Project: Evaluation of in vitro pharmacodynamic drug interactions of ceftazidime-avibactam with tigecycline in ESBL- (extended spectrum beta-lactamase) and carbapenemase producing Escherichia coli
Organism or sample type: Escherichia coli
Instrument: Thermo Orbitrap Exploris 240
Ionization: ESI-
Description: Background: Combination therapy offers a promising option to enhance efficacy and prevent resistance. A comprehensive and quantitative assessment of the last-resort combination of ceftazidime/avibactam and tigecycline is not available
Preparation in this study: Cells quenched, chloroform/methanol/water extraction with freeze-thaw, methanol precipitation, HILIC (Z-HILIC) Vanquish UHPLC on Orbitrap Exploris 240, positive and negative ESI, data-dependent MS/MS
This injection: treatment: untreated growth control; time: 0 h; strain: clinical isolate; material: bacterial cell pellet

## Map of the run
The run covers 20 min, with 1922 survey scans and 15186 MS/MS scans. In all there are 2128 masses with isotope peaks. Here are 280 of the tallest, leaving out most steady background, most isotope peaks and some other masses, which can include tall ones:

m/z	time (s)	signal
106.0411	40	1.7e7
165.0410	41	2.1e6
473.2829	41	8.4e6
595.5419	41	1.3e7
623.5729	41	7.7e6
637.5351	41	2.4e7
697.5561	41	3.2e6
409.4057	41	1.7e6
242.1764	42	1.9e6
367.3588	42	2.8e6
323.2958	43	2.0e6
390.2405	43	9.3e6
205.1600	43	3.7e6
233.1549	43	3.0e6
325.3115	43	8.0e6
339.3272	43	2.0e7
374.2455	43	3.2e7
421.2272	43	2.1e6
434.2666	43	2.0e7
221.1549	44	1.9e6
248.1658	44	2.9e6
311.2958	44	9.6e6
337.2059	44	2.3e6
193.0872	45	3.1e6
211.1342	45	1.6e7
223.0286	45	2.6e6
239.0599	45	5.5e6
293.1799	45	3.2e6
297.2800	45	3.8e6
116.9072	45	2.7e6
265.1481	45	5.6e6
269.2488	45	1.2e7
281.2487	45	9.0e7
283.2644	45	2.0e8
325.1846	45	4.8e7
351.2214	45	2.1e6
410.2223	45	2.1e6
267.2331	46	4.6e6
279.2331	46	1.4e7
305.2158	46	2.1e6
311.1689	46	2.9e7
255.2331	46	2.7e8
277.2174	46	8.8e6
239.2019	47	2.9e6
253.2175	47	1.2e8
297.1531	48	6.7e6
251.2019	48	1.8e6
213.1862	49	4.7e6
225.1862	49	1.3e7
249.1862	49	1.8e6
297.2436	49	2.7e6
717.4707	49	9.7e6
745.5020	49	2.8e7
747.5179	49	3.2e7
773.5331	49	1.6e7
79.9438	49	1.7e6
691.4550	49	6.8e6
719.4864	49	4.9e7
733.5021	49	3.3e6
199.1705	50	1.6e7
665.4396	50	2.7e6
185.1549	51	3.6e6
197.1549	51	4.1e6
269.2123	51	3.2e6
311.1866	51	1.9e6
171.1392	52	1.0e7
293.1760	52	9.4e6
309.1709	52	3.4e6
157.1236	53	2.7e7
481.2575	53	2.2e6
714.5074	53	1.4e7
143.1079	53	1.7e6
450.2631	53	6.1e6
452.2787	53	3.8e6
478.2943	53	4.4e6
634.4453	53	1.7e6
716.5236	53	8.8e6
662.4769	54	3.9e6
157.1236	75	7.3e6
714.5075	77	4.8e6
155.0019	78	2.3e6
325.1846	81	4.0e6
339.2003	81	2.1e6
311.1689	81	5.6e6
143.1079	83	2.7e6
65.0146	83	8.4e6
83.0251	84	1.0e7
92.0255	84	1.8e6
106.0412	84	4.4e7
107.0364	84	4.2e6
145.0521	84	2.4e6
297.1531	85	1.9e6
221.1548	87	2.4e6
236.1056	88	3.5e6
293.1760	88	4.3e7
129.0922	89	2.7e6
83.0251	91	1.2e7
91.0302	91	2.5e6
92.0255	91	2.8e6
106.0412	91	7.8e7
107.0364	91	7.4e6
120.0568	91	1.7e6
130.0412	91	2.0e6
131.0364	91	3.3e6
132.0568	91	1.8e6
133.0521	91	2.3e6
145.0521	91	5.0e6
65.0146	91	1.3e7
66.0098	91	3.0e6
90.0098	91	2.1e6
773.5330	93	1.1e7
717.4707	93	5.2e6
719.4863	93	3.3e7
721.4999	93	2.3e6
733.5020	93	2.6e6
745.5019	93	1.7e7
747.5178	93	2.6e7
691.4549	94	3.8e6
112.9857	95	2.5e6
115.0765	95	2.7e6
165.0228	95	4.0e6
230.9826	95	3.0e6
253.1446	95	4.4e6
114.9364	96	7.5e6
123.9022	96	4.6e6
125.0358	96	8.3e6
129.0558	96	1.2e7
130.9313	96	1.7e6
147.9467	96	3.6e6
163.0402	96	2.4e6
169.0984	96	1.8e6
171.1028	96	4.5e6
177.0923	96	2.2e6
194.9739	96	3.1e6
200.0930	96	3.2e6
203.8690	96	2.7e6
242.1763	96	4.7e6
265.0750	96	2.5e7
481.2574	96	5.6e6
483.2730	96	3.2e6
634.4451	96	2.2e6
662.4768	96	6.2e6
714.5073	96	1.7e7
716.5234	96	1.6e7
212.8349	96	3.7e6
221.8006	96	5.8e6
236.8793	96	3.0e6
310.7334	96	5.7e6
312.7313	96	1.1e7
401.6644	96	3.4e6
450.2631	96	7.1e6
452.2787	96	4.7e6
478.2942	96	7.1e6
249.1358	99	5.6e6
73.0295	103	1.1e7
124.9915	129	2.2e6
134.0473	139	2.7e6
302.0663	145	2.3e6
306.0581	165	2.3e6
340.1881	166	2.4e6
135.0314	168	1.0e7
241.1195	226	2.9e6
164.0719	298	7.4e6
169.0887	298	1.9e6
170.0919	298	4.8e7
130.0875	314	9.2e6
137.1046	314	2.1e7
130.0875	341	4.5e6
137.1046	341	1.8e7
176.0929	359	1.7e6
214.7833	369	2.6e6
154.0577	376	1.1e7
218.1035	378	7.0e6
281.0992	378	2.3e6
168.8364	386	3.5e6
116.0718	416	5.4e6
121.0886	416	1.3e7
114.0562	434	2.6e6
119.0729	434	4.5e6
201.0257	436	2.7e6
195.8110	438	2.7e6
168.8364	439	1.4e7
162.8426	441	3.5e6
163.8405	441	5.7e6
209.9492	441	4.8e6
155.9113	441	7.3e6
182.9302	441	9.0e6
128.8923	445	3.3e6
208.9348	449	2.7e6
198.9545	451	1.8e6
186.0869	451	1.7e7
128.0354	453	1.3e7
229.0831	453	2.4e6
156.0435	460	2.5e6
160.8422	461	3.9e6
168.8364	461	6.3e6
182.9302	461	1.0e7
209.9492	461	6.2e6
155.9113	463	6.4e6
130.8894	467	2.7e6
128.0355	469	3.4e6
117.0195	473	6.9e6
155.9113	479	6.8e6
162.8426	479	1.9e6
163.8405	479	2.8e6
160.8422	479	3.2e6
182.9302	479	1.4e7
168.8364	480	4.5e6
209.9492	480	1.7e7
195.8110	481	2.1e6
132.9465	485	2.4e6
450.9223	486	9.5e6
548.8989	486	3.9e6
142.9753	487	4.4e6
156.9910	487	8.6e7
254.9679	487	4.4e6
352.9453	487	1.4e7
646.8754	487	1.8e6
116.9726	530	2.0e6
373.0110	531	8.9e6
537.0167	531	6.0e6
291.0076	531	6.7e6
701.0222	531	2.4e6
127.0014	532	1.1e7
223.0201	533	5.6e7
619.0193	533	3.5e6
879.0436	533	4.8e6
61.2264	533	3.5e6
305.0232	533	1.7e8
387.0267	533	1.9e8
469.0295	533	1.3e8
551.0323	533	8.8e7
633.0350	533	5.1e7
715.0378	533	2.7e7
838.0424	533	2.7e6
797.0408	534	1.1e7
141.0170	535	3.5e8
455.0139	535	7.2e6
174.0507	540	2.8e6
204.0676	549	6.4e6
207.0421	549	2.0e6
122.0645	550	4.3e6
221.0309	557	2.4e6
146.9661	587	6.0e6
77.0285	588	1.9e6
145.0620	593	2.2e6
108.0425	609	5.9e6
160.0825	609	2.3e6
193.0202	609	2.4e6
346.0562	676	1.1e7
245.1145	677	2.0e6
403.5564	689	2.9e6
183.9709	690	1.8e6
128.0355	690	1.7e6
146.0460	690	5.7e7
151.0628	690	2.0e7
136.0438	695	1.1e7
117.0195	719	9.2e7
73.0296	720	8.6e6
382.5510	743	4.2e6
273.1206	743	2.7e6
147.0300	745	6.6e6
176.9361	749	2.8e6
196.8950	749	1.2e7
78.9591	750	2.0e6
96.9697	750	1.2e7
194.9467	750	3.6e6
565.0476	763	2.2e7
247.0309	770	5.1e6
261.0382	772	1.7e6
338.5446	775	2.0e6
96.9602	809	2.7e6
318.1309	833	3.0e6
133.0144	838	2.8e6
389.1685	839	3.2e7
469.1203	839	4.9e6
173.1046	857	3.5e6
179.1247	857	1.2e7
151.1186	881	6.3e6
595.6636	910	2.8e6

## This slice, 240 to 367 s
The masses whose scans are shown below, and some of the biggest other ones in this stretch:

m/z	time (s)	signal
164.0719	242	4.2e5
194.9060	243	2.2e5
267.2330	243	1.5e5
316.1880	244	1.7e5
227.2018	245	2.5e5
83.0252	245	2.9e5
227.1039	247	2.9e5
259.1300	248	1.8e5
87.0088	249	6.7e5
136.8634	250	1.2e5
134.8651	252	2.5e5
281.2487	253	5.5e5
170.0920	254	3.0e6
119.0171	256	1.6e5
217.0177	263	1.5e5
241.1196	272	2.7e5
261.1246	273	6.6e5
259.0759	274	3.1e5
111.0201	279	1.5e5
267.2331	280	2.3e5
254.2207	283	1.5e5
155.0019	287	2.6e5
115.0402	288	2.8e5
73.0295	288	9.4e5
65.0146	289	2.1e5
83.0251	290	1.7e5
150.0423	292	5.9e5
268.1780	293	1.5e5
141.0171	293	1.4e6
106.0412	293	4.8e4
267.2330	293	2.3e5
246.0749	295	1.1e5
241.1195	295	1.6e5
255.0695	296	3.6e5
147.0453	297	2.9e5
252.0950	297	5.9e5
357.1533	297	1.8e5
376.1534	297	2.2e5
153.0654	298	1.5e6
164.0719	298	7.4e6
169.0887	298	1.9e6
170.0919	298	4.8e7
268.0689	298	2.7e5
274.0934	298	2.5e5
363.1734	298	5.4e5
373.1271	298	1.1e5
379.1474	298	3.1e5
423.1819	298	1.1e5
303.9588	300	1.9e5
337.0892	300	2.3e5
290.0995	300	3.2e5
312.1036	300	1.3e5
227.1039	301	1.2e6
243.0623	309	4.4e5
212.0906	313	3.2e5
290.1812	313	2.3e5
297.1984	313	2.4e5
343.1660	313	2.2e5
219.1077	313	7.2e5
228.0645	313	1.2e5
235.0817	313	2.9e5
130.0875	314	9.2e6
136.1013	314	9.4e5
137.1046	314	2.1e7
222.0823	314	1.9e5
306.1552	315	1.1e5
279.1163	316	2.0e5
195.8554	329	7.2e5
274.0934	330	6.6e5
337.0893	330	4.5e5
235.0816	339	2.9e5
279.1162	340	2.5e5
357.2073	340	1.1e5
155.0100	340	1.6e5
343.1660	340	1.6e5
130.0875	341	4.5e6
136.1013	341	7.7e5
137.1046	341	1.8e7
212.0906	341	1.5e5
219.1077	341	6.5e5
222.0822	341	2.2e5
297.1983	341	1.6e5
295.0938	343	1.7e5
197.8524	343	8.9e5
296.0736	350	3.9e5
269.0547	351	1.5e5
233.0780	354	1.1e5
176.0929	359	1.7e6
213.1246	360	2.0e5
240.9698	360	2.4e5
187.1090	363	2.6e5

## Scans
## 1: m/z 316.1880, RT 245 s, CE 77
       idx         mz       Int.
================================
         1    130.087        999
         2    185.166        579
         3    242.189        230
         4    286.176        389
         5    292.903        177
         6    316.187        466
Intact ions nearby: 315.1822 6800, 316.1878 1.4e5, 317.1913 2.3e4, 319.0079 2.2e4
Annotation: Fragments: 185.166 C10H21N2O-, 130.087 C6H12NO2-. Ion C14H26N3O5-, likely [M-H]- of C14H27N3O5; structure open. (p = 0.99).
Ranked candidates for C14H27N3O5 [M-H]-:
11% Ser-Val-Ile, CCC(C)C(NC(=O)C(NC(=O)C(N)CO)C(C)C)C(=O)O
7% Ser-Val-Leu, CC(C)CC(NC(=O)C(NC(=O)C(N)CO)C(C)C)C(=O)O
82% not listed

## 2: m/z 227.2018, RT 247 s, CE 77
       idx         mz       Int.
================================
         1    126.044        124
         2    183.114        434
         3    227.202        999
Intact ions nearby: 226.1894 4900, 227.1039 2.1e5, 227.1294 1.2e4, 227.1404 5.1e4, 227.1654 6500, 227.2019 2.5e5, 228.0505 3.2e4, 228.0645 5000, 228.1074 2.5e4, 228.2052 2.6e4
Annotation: Composition C14H27O2-; not identified further. A better scan would help confirm this. The spectrum may be mixed.

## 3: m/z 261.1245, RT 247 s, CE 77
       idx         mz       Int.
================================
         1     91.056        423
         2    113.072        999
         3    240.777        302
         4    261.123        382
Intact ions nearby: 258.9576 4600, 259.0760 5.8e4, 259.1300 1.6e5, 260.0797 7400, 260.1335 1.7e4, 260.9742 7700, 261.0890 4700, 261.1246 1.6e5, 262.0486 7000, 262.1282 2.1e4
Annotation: Ion C14H17N2O3-, likely [M-H]- of C14H18N2O3; structure open. (p = 0.73) Class: Carboxylic acids and derivatives.

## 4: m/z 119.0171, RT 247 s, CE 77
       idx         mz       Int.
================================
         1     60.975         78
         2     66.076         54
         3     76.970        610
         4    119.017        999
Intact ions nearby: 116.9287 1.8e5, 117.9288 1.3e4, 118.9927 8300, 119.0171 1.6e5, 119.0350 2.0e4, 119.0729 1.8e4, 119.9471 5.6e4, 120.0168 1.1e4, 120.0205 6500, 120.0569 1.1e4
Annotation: Best ion formula, uncertain: C4H7O2S-. A better scan would help confirm this. (p = 0.82)

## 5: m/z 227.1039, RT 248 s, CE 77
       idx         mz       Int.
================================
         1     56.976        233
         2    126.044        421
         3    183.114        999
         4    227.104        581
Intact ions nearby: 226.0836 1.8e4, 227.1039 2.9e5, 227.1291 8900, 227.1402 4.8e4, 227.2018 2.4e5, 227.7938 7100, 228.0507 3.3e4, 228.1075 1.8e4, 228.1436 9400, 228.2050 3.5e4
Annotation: Ion C10H15N2O4-, likely [M-H]- of C10H16N2O4; structure open. (p = 0.84) The spectrum may be mixed.

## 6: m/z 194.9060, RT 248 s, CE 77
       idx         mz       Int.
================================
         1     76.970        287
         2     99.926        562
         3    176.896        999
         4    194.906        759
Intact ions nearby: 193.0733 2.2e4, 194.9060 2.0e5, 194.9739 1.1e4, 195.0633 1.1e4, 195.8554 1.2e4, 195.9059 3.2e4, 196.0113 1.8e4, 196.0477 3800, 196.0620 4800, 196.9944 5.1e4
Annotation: Likely inorganic or metal-containing ion. (p = 0.80)

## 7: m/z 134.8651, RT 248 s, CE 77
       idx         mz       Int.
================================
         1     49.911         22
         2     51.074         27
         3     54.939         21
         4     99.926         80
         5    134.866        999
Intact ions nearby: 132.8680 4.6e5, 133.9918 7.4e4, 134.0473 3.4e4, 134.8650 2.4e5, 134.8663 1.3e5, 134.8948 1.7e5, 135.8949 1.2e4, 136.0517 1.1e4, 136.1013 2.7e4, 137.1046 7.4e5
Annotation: Likely inorganic or metal-containing ion. (p = 0.65) The spectrum may be mixed.

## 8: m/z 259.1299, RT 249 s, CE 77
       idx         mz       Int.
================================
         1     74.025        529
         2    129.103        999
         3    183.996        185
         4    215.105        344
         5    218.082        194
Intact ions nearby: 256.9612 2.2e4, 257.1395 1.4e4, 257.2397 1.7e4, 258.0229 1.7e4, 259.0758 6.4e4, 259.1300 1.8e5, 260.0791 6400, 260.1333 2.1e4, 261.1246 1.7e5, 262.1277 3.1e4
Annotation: Fragments: 129.103 C6H13N2O-, 74.025 C2H4NO2-. Ion C11H19N2O5-, likely [M-H]- of C11H20N2O5; structure open. (p = 0.98). Class: Carboxylic acids and derivatives.
Ranked candidates for C11H20N2O5 [M-H]-:
7% CC(=O)NC(C(=O)NC(C(=O)O)C(C)O)C(C)C (in silico)
4% CC(O)CC(=O)NC(C(=O)NCC(=O)O)C(C)C (in silico)
89% not listed

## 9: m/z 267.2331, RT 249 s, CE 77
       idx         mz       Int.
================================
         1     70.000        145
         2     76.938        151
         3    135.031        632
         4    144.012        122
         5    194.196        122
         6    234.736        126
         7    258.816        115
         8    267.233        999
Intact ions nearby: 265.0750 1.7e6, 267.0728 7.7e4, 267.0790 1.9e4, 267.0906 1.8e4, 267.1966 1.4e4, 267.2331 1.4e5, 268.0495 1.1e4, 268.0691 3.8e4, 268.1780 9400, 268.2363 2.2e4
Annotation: Best ion formula, uncertain: C17H31O2-. Much of the strong signal is not assigned to this ion.

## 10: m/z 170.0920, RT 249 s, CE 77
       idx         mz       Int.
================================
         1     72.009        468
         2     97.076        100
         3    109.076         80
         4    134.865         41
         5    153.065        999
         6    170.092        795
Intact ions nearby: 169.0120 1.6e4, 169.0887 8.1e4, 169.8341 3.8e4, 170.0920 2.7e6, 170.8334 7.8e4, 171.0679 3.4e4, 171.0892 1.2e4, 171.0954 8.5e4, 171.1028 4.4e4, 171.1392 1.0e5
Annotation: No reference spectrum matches. No confident formula. Neutral losses: NH3 to 153.065.

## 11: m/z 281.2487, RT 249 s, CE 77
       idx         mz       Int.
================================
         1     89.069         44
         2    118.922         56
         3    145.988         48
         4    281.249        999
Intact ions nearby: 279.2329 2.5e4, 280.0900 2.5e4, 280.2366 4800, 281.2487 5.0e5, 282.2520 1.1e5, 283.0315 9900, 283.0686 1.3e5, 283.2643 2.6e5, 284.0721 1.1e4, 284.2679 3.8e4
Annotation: Best ion formula, uncertain: C18H33O2-.

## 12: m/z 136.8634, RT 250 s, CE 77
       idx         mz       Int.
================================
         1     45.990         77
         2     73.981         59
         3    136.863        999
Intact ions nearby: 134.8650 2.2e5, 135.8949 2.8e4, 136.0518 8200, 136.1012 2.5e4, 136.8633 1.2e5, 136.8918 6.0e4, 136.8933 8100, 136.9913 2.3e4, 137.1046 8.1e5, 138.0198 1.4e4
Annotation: Likely inorganic or metal-containing ion. A better scan would help confirm this. (p = 0.78) The spectrum may be mixed.

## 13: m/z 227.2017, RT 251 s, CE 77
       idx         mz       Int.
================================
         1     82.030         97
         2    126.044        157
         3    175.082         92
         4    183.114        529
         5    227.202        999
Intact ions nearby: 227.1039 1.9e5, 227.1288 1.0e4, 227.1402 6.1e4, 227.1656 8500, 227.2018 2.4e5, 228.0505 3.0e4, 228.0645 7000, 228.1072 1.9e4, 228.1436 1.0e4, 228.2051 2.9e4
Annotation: Best ion formula, uncertain: C14H27O2-. The spectrum may be mixed.

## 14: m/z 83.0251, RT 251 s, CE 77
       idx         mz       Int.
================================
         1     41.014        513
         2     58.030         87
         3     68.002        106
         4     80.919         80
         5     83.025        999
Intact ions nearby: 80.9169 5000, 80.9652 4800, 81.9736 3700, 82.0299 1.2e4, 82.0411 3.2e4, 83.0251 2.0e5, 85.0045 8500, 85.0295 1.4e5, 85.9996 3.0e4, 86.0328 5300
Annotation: Ion C3H3N2O-, likely [M-H]- of C3H4N2O; structure open. (p = 0.80).
Ranked candidates for C3H4N2O [M-H]-:
11% Cyanoacetamide, N#CCC(N)=O
4% 1,3-Dihydroimidazol-2-one, O=c1[nH]cc[nH]1
85% not listed

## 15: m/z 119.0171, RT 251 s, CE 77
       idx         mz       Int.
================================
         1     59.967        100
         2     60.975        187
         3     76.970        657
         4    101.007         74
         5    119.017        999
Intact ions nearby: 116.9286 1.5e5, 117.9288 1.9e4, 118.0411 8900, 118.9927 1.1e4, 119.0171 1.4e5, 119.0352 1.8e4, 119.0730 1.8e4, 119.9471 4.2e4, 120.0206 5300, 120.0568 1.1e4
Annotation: Assigned ions: 76.970 CHO2S-, 60.975 CHOS-. Best ion formula, uncertain: C4H7O2S-. (p = 0.51)

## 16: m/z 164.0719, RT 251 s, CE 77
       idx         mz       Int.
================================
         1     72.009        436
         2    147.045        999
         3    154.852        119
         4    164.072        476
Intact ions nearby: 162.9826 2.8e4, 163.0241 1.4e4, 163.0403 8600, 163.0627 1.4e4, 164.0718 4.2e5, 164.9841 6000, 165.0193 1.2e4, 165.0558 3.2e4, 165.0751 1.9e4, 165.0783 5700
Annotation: Assigned product ions: 147.045 C9H7O2-, 72.009 C2H2NO2-. Ion C9H10NO2-, likely [M-H]- of C9H11NO2; structure open. (p = 0.85).
Ranked candidates for C9H11NO2 [M-H]-:
36% Phenylalanine, NC(Cc1ccccc1)C(=O)O
64% not listed

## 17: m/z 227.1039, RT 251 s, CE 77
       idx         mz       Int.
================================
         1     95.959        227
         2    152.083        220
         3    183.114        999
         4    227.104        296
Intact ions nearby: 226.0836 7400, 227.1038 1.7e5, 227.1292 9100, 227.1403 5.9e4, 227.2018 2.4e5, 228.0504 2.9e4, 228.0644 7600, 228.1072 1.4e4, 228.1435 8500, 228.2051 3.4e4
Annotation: Ion C10H15N2O4-, likely [M-H]- of C10H16N2O4; structure open. (p = 0.72) The spectrum may be mixed.
Ranked candidates for C10H16N2O4 [M-H]-:
14% Pyroglutamylvaline, CC(C)C(NC(=O)C1CCC(=O)N1)C(=O)O
86% not listed

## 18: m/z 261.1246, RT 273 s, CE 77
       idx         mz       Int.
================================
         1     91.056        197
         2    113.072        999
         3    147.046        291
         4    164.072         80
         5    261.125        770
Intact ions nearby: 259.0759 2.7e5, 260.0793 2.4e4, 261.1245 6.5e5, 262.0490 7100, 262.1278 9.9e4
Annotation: Peaks explained: 164.072 C9H10NO2-, 147.046 C9H7O2-, 113.072 C5H9N2O-, 91.056 C7H7-. Composition C14H17N2O3-; not identified further. (p = 1.00) Class: Carboxylic acids and derivatives.

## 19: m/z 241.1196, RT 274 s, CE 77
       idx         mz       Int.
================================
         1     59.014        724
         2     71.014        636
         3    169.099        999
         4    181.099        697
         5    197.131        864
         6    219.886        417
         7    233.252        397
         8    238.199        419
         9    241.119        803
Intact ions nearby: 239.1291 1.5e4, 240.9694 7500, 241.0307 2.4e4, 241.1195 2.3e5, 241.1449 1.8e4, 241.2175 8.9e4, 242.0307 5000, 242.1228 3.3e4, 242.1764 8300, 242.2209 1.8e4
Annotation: Fragments: 181.099 C9H13N2O2-, 169.099 C8H13N2O2-, 71.014 C3H3O2-, 59.014 C2H3O2-. Composition C11H17N2O4-; not identified further. (p = 1.00)

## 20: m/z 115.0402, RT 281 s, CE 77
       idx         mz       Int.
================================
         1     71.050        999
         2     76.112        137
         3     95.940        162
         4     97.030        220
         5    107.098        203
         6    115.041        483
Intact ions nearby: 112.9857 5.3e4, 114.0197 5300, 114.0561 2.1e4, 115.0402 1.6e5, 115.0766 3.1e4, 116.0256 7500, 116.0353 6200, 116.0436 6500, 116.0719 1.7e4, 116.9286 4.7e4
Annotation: Fragments: 97.030 C5H5O2-, 71.050 C4H7O-. Ion C5H7O3-, likely [M-H]- of C5H8O3; structure open. (p = 0.98).
Ranked candidates for C5H8O3 [M-H]-:
36% Levulinic acid, CC(=O)CCC(=O)O
10% 5-oxopentanoate, O=CCCCC(=O)O
54% not listed

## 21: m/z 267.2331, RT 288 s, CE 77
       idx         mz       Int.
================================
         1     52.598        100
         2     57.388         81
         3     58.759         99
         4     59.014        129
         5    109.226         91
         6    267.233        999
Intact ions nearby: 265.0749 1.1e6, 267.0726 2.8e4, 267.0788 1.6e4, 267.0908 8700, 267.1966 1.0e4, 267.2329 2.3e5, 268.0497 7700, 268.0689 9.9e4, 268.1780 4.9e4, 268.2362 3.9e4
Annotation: Best ion formula, uncertain: C17H31O2-. A better scan would help confirm this.

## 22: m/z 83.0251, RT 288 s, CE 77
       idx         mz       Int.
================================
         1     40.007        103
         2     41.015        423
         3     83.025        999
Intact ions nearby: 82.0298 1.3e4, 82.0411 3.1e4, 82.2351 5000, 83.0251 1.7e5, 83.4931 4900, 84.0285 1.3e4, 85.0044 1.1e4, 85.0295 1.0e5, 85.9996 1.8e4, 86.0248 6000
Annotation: Ion C3H3N2O-, likely [M-H]- of C3H4N2O; structure open. (p = 0.98).
Ranked candidates for C3H4N2O [M-H]-:
45% N-cyanoacetamide, CC(=O)NC#N
55% not listed

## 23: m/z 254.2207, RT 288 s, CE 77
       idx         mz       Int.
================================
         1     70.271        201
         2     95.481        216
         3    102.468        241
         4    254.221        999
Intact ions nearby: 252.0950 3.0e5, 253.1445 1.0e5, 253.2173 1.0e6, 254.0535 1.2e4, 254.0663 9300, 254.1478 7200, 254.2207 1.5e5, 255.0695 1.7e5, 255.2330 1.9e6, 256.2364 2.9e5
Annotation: Composition C16H29O2-; not identified further. What was isolated is the M+1 isotope of that ion.

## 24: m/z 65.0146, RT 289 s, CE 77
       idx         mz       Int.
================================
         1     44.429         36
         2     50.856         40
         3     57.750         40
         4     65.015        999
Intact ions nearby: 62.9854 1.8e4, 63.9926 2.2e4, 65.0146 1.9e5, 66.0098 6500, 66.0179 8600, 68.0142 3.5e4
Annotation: Best ion formula, uncertain: C3HN2-. A better scan would help confirm this.

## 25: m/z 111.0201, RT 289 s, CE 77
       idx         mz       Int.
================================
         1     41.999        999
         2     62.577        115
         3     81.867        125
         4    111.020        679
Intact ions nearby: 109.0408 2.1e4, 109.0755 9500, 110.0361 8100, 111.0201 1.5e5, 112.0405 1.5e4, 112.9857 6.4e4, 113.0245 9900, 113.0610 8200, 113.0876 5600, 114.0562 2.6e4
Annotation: Composition C4H3N2O2-; not identified further. A better scan would help confirm this. (p = 0.98)

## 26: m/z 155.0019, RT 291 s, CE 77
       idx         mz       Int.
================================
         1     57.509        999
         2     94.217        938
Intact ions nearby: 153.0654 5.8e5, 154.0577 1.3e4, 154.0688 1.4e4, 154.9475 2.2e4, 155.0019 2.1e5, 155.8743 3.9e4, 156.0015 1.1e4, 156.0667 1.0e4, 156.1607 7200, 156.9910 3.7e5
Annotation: Best ion formula, uncertain: C3H7O5S-. A better scan would help confirm this. Much of the strong signal is not assigned to this ion.

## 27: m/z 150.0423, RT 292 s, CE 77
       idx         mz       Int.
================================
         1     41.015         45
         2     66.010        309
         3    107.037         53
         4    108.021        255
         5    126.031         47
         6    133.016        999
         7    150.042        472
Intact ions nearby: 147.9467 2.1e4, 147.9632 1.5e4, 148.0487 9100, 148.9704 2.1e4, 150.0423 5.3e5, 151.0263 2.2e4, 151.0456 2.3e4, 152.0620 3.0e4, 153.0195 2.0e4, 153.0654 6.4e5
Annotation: Assigned ions: 108.021 C4H2N3O-, 107.037 C4H3N4-. [M-H]- of C5H5N5O: guanine, Nc1nc(O)c2[nH]cnc2n1. (p = 0.90). Class: Imidazopyrimidines.
Ranked candidates for C5H5N5O [M-H]-:
90% guanine, Nc1nc(O)c2[nH]cnc2n1
10% not listed

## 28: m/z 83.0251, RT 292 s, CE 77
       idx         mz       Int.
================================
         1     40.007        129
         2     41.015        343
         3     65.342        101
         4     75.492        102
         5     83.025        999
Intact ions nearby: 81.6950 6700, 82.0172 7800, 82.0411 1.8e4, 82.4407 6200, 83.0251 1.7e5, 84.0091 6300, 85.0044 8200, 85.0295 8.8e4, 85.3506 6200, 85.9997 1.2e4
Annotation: Ion C3H3N2O-, likely [M-H]- of C3H4N2O; structure open. (p = 0.98).
Ranked candidates for C3H4N2O [M-H]-:
21% N-cyanoacetamide, CC(=O)NC#N
4% 5-methyl-1,2,4-oxadiazole, Cc1ncno1
75% not listed

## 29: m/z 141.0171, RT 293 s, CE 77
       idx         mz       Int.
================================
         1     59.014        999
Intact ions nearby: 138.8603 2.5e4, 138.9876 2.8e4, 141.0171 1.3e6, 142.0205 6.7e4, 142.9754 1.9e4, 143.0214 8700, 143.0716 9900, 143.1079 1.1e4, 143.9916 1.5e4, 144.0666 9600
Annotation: Best ion formula, uncertain: C4H6NaO4-. This ion alone may not settle the call. (p = 0.72)

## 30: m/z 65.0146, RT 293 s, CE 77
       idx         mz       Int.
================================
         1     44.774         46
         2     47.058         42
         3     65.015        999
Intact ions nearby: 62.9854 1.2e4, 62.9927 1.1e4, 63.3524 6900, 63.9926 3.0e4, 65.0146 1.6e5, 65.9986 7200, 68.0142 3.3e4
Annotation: Best ion formula, uncertain: C3HN2-. A better scan would help confirm this.

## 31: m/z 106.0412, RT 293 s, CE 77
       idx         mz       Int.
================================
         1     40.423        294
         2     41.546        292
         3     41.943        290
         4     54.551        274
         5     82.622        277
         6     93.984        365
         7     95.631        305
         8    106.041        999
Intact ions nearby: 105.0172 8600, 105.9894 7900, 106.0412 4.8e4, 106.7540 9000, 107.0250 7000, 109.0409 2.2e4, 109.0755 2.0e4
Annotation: Composition C5H4N3-; not identified further. A better scan would help confirm this. Much of the strong signal is not assigned to this ion.

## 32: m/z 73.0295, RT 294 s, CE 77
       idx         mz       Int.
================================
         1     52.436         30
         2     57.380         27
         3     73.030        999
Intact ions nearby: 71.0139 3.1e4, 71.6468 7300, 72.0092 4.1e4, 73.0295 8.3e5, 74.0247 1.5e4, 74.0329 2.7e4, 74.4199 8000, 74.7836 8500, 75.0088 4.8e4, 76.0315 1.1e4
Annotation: Best ion formula, uncertain: C3H5O2-. A better scan would help confirm this.

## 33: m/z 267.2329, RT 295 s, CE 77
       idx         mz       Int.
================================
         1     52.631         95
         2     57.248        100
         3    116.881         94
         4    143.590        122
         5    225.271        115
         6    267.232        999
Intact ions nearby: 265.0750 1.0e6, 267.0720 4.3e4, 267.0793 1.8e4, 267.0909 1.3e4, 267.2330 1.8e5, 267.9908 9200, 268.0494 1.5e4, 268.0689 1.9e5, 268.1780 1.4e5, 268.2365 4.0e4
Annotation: Best ion formula, uncertain: C17H31O2-. A better scan would help confirm this.

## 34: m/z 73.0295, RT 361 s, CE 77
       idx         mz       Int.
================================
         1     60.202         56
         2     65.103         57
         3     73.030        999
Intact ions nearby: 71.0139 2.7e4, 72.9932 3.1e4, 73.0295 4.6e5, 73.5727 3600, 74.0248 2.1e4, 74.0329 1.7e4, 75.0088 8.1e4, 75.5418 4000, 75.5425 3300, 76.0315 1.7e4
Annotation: Composition C3H5O2-; not identified further. A better scan would help confirm this.

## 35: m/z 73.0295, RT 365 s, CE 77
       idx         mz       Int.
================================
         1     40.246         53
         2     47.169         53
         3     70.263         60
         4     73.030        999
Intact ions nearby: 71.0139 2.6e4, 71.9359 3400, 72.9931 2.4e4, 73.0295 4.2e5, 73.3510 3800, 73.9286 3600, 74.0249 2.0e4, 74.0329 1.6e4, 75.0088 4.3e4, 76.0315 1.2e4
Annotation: Composition C3H5O2-; not identified further. A better scan would help confirm this.

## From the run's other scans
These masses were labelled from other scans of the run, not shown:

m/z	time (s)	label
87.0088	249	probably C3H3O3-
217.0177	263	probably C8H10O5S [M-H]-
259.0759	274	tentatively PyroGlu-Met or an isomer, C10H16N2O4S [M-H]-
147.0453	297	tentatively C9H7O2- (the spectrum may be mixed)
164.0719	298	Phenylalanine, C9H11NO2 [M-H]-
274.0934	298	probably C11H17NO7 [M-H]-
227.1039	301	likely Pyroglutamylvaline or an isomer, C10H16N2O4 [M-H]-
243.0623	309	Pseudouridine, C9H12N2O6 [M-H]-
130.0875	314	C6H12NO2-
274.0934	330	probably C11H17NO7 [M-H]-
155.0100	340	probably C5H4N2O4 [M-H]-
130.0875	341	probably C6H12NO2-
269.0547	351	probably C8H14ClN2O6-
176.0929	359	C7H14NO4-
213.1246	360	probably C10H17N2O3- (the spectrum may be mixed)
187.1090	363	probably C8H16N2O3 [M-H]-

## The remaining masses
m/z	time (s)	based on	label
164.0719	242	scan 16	probably C9H11NO2 [M-H]-
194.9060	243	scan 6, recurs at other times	probably an inorganic or metal-containing ion (perhaps background, or a peak's tail)
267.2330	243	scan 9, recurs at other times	tentatively C17H31O2- (the spectrum may be mixed) (perhaps background, or a peak's tail)
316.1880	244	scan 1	probably C14H27N3O5 [M-H]-
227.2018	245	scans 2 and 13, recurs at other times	probably C14H27O2- (the spectrum may be mixed) (perhaps background, or a peak's tail)
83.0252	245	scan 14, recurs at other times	probably C3H4N2O [M-H]- (perhaps background, or a peak's tail)
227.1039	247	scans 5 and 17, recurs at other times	probably C10H16N2O4 [M-H]- (the spectrum may be mixed) (perhaps background, or a peak's tail)
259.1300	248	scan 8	probably C11H20N2O5 [M-H]-
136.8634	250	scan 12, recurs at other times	probably an inorganic or metal-containing ion (perhaps background, or a peak's tail)
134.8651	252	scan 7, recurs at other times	probably an inorganic or metal-containing ion (perhaps background, or a peak's tail)
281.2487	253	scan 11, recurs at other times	tentatively C18H33O2- (perhaps background, or a peak's tail)
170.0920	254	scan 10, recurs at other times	unlabelled (perhaps background, or a peak's tail)
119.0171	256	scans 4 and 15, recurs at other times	tentatively C4H7O2S- (perhaps background, or a peak's tail)
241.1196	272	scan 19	C11H17N2O4-
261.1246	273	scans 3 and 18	probably C14H18N2O3 [M-H]-
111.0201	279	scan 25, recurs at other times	probably C4H3N2O2- (perhaps background, or a peak's tail)
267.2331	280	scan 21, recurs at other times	tentatively C17H31O2- (perhaps background, or a peak's tail)
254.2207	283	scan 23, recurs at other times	perhaps an isotope peak of C16H29O2- (perhaps background, or a peak's tail)
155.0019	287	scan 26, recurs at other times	tentatively C3H7O5S- (the spectrum may be mixed) (perhaps background, or a peak's tail)
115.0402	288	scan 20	probably C5H8O3 [M-H]-
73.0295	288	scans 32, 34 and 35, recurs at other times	tentatively C3H5O2- (perhaps background, or a peak's tail)
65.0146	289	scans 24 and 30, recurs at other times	tentatively C3HN2- (perhaps background, or a peak's tail)
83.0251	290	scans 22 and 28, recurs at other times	probably C3H4N2O [M-H]- (perhaps background, or a peak's tail)
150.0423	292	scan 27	guanine, C5H5N5O [M-H]-
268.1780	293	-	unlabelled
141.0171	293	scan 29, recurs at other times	tentatively C4H6NaO4- (perhaps background, or a peak's tail)
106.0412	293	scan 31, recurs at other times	probably C5H4N3- (the spectrum may be mixed) (perhaps background, or a peak's tail)
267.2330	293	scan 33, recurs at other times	tentatively C17H31O2- (perhaps background, or a peak's tail)
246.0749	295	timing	probably [M-H+CH3COONa]- of the molecule that gives 164.0719 (Phenylalanine)
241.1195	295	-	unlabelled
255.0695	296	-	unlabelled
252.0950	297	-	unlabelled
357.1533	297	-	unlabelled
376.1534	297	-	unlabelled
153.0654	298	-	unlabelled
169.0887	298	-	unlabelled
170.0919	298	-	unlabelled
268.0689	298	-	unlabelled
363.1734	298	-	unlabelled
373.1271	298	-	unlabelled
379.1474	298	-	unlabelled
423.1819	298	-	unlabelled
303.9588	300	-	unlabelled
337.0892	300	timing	probably [M+NO3]- of the molecule that gives 274.0934 (C11H17NO7)
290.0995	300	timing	probably [M+NO3]- of the molecule that gives 227.1039 (likely Pyroglutamylvaline or an isomer)
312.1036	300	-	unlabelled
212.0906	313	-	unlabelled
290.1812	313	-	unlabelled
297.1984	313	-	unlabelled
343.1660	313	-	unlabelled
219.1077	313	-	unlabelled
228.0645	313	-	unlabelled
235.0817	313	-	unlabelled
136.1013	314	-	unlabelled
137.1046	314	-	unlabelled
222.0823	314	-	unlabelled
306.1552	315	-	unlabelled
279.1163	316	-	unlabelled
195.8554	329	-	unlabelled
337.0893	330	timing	probably [M+NO3]- of the molecule that gives 274.0934 (C11H17NO7)
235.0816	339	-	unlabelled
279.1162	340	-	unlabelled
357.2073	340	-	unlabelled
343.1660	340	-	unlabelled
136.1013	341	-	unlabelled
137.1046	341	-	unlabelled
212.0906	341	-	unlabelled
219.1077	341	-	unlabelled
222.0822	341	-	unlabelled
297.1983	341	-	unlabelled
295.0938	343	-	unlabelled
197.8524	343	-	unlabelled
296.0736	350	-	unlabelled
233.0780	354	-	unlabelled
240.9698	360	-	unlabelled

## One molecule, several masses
- At 298 s, 2 masses probably come from one molecule, Phenylalanine (C9H11NO2): 164.0719 [M-H]- and 246.0749 [M-H+CH3COONa]-.
- At 298 s, 2 masses probably come from one molecule, C11H17NO7: 274.0934 [M-H]- and 337.0892 [M+NO3]-.
- At 301 s, 2 masses probably come from one molecule, likely Pyroglutamylvaline or an isomer (C10H16N2O4): 227.1039 [M-H]- and 290.0995 [M+NO3]-.
- At 330 s, 2 masses probably come from one molecule, C11H17NO7: 274.0934 [M-H]- and 337.0893 [M+NO3]-.